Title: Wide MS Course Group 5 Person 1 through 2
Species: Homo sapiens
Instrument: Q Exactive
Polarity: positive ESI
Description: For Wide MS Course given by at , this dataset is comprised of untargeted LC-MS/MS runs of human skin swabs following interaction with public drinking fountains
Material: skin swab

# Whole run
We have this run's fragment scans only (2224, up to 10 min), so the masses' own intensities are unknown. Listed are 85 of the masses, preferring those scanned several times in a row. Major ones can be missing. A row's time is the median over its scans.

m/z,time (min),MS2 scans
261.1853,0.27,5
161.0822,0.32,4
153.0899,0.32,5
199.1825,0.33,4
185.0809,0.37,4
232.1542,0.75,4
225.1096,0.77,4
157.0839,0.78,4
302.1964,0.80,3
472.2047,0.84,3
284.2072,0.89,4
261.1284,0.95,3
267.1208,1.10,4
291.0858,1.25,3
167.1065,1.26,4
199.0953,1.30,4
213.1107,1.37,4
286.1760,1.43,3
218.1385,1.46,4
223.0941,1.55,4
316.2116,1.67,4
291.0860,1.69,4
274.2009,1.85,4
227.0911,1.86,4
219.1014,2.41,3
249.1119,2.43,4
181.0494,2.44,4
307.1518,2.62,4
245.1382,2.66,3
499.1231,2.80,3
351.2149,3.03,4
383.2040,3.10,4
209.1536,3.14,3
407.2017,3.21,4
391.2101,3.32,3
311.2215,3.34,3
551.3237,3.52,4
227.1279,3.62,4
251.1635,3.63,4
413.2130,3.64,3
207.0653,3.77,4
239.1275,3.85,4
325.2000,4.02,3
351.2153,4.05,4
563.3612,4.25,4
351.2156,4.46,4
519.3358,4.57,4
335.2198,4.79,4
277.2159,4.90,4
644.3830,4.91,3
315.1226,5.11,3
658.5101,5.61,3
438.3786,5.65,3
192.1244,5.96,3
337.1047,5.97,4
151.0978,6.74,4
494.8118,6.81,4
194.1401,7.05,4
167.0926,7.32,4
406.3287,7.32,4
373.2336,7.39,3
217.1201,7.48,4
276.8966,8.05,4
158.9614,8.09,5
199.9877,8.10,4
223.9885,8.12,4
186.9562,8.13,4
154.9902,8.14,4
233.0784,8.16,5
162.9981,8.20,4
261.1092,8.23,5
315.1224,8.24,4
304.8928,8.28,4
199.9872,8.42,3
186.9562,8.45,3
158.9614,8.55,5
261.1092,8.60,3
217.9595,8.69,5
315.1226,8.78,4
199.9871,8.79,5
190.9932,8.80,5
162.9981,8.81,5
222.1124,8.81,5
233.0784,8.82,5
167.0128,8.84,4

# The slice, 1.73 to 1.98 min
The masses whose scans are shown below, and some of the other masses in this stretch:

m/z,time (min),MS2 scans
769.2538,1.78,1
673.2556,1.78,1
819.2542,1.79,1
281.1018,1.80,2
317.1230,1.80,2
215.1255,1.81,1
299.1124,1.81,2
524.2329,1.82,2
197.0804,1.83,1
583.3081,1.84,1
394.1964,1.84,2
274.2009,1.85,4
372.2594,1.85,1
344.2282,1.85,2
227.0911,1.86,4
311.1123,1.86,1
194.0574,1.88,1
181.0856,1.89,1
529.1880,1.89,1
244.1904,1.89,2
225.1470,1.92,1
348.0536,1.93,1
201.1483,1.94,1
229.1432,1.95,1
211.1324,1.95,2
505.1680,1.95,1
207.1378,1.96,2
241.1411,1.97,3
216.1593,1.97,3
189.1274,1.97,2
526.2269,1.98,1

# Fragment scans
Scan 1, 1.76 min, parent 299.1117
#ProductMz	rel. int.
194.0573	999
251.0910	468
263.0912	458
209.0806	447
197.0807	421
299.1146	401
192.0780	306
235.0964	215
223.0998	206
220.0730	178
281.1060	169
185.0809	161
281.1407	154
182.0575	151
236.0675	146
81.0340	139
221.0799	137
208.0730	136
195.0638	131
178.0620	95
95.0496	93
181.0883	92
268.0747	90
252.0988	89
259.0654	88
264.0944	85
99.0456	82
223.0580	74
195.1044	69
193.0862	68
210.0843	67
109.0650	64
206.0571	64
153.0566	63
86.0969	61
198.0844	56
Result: The ion is C14H19O7+.

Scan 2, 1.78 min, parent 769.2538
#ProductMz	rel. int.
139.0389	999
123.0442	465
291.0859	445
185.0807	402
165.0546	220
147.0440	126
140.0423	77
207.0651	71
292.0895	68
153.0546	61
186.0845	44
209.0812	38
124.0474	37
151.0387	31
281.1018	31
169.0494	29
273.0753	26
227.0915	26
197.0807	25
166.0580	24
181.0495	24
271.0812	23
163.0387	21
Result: Assigned product ions: 139.0389 C7H7O3+, 123.0442 C7H7O2+. Tentative composition C35H45O19+.

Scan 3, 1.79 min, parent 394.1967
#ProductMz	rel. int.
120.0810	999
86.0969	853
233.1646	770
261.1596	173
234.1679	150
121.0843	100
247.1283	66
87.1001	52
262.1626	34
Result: Peaks explained: 233.1646 C14H21N2O+, 120.0810 C8H10N+, 86.0969 C5H12N+. Likely formula C19H27N3O6 ([M+H]+, ion C19H28N3O6+).
Candidates for C19H27N3O6 [M+H]+, with the chance of each: Ile-Phe-Asp, CCC(C)C(N)C(=O)NC(Cc1ccccc1)C(=O)NC(CC(=O)O)C(=O)O: 51%; Leu-Phe-Asp, CC(C)CC(N)C(=O)NC(Cc1ccccc1)C(=O)NC(CC(=O)O)C(=O)O: 9%; none of these: 40%

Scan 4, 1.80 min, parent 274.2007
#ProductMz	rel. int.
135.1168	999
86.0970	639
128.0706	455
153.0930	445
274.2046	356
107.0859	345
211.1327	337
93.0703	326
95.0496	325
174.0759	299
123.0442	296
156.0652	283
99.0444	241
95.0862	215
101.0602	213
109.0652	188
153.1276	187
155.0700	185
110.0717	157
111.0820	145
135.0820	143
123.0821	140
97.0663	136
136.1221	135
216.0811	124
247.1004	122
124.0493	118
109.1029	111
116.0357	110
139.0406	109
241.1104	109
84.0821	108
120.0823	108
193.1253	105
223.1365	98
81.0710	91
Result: Peaks explained: 135.1168 C10H15+, 128.0706 C6H10NO2+, 86.0970 C5H12N+. Tentative composition C14H28NO4+.

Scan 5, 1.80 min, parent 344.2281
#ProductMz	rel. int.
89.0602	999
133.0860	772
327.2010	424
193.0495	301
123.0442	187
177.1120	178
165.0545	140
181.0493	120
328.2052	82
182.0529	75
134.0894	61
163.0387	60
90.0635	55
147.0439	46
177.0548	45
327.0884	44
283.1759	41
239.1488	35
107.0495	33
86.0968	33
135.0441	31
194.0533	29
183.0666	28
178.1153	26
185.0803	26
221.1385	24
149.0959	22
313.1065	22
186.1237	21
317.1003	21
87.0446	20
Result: Losses from the precursor: NH3 to 327.2010. Assigned product ions: 327.2010 C14H31O8+, 133.0860 C6H13O3+, 123.0442 C7H7O2+, 89.0602 C4H9O2+. [M+NH4]+ of C14H30O8, probably heptaethylene glycol, OCCOCCOCCOCCOCCOCCOCCO.
Candidates for C14H30O8 [M+NH4]+, with the chance of each: heptaethylene glycol, OCCOCCOCCOCCOCCOCCOCCO: 80%; none of these: 20%

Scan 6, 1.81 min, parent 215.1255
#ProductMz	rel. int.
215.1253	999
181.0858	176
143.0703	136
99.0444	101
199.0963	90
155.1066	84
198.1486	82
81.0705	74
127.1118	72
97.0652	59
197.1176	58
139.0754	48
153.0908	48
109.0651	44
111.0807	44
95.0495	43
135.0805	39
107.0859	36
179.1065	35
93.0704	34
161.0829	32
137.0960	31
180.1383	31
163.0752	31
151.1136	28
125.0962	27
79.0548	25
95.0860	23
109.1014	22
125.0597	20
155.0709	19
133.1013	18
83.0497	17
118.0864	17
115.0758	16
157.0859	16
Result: By mass alone: 155.0709 C8H11O3+.

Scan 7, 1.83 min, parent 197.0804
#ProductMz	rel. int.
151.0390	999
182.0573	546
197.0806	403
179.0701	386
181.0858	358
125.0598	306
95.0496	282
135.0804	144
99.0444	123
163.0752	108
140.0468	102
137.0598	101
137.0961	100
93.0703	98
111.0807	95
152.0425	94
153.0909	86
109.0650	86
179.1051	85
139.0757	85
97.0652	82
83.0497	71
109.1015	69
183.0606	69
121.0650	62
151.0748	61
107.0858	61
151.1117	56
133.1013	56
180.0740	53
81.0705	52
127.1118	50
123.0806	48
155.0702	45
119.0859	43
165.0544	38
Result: Assigned ions: 179.0701 C10H11O3+, 151.0390 C8H7O3+. The ion is C10H13O4+.

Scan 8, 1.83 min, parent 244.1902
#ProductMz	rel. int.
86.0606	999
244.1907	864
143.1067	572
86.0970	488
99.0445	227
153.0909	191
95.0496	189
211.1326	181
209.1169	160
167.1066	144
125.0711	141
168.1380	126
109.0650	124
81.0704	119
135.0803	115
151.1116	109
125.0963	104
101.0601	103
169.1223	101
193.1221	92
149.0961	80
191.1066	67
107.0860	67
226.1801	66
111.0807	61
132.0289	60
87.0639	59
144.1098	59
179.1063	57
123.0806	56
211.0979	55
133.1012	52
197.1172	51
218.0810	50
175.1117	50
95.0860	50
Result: Likely formula C13H25NO3 ([M+H]+, ion C13H26NO3+). Class: Carboxylic acids and derivatives.

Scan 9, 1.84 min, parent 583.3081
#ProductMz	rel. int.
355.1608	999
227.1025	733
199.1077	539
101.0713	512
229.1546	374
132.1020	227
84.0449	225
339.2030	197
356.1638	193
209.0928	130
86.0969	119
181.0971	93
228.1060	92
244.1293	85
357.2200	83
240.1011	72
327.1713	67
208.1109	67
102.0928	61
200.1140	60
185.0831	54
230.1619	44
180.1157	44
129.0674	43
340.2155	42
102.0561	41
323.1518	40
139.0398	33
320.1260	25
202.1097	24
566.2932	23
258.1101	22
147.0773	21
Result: By mass alone: 132.1020 C6H14NO2+, 101.0713 C4H9N2O+, 86.0969 C5H12N+, 84.0449 C4H6NO+. Often a marker: 84.0449 (glutamate or glutamine fragment); isomers are possible.

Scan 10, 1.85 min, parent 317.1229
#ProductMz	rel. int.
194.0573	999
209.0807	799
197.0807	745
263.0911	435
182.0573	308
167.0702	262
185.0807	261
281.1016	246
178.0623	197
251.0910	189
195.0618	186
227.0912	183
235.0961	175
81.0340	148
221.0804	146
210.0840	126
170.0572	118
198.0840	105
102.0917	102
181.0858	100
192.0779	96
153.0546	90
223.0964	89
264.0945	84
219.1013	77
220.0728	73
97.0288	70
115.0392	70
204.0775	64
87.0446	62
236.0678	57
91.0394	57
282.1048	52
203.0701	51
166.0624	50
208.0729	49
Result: Assigned product ions: 263.0911 C14H15O5+, 209.0807 C11H13O4+, 197.0807 C10H13O4+, 167.0702 C9H11O3+. Likely formula C14H20O8 ([M+H]+, ion C14H21O8+).

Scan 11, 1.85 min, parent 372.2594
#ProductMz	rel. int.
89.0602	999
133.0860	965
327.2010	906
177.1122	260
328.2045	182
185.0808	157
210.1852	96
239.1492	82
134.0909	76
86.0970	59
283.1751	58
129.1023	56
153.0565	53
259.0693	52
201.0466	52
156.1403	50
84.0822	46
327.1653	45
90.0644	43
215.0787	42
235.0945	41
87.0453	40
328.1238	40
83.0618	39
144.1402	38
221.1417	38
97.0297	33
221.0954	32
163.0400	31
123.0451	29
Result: Losses from the precursor: C2H7N to 327.2010. Assigned ions: 327.2010 C14H31O8+, 133.0860 C6H13O3+, 89.0602 C4H9O2+. Likely formula C16H34O8 ([M+NH4]+, ion C16H38NO8+). Class: Organooxygen compounds.

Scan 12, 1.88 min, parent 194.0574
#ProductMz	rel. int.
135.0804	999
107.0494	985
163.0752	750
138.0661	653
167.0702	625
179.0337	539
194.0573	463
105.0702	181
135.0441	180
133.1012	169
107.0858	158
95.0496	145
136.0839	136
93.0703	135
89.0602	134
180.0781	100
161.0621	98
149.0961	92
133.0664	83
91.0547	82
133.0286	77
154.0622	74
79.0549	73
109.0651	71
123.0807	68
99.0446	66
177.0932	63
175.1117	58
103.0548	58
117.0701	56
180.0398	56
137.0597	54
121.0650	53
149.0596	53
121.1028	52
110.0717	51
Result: By mass alone: 138.0661 C6H8N3O+, 95.0496 C6H7O+, 91.0547 C7H7+, 89.0602 C4H9O2+, 79.0549 C6H7+.

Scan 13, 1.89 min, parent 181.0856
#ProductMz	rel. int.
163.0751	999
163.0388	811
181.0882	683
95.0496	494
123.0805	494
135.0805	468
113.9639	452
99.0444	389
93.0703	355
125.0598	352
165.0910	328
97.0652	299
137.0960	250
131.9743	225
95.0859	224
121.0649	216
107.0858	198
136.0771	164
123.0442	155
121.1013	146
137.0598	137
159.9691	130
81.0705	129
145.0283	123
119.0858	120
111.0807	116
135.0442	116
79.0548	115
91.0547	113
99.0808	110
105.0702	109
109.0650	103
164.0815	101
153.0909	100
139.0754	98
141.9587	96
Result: Losses from the precursor: H2O to 163.0751, CO2 to 137.0960, C2H4O2 to 121.0649, C3H2O3 to 95.0859. By mass alone: 125.0598 C7H9O2+, 99.0444 C5H7O2+, 97.0652 C6H9O+, 95.0496 C6H7O+, 93.0703 C7H9+.

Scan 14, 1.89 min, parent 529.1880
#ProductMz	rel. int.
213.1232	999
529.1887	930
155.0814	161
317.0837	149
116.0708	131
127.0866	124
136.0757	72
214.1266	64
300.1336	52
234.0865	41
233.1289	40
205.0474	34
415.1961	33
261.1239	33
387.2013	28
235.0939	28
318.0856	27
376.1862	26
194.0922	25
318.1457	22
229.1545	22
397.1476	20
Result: The ion is C22H34NaO13+. This scan alone may not settle the call.

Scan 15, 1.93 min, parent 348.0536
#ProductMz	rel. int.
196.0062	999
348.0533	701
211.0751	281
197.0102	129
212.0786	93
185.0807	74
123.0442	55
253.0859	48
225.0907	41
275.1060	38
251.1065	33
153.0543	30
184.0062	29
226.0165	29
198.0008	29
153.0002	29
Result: By mass alone: 123.0442 C7H7O2+. Tentative formulas, best first: C16H14NO6S+, score 0.61. The first would be C16H13NO6S as [M+H]+.

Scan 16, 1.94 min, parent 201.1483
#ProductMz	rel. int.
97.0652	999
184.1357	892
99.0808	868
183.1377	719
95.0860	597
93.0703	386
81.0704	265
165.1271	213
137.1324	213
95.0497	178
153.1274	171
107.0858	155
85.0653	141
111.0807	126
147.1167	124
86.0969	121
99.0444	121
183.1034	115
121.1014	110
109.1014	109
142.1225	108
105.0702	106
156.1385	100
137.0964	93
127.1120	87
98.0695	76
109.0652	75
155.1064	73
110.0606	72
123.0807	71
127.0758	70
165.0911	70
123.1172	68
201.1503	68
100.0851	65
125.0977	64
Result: Losses from the precursor: H2O to 183.1377, 2 H2O to 165.1271, 3 H2O to 147.1167, CH2O2 + H2O to 137.1324. By mass alone: 137.1324 C10H17+, 99.0808 C6H11O+, 97.0652 C6H9O+, 95.0860 C7H11+, 81.0704 C6H9+.

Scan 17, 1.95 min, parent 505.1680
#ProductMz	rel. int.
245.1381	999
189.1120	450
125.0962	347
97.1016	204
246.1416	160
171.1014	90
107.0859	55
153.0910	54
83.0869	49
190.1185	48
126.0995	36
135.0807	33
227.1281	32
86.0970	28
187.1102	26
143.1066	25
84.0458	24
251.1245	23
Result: Peaks explained: 245.1381 C12H21O5+, 189.1120 C9H17O4+, 171.1014 C9H15O3+, 97.1016 C7H13+. Tentatively the lipid LPI 9:1;O2 (C18H33O14P, [M+H]+).

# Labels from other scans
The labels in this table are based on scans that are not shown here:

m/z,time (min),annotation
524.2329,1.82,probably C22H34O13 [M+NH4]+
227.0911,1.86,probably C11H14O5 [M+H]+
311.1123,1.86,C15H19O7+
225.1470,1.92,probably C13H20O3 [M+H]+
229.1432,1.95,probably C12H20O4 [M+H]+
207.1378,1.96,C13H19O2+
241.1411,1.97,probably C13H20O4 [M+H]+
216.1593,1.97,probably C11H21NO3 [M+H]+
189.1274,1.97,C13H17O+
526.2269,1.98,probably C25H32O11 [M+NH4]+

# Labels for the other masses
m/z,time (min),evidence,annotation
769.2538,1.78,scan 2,tentatively C35H45O19+
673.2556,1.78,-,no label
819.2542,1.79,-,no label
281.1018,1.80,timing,probably [M+H-2H2O]+ of the molecule that gives 317.1230 (C14H20O8)
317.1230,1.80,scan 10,probably C14H20O8 [M+H]+
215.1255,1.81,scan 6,no label
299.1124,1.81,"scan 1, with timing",probably [M+H-H2O]+ of the molecule that gives 317.1230 (C14H20O8)
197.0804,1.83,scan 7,C10H13O4+
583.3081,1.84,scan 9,no label
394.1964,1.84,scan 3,probably C19H27N3O6 [M+H]+
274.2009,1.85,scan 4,tentatively C14H28NO4+
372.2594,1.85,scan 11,"probably C16H34O8 [M+NH4]+, in a PEG-type series, so probably a contaminant"
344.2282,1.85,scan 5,"likely heptaethylene glycol, C14H30O8 [M+NH4]+, usually a lab contaminant"
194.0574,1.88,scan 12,no label
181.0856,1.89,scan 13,no label
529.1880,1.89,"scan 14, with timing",probably [M+Na]+ of the molecule that gives 524.2329 (C22H34O13)
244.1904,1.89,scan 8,probably C13H25NO3 [M+H]+
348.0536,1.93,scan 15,no label
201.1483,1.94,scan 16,no label
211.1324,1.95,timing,probably [M+H-H2O]+ of the molecule that gives 229.1432 (C12H20O4)
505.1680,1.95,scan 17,"tentatively LPI 9:1;O2, C18H33O14P [M+H]+"

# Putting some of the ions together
- At 1.80 min, 3 masses probably come from one molecule, C14H20O8: 317.1230 [M+H]+, 299.1124 [M+H-H2O]+ and 281.1018 [M+H-2H2O]+.
- At 1.82 min, 2 masses probably come from one molecule, C22H34O13: 524.2329 [M+NH4]+ and 529.1880 [M+Na]+.
- At 1.95 min, 2 masses probably come from one molecule, C12H20O4: 229.1432 [M+H]+ and 211.1324 [M+H-H2O]+.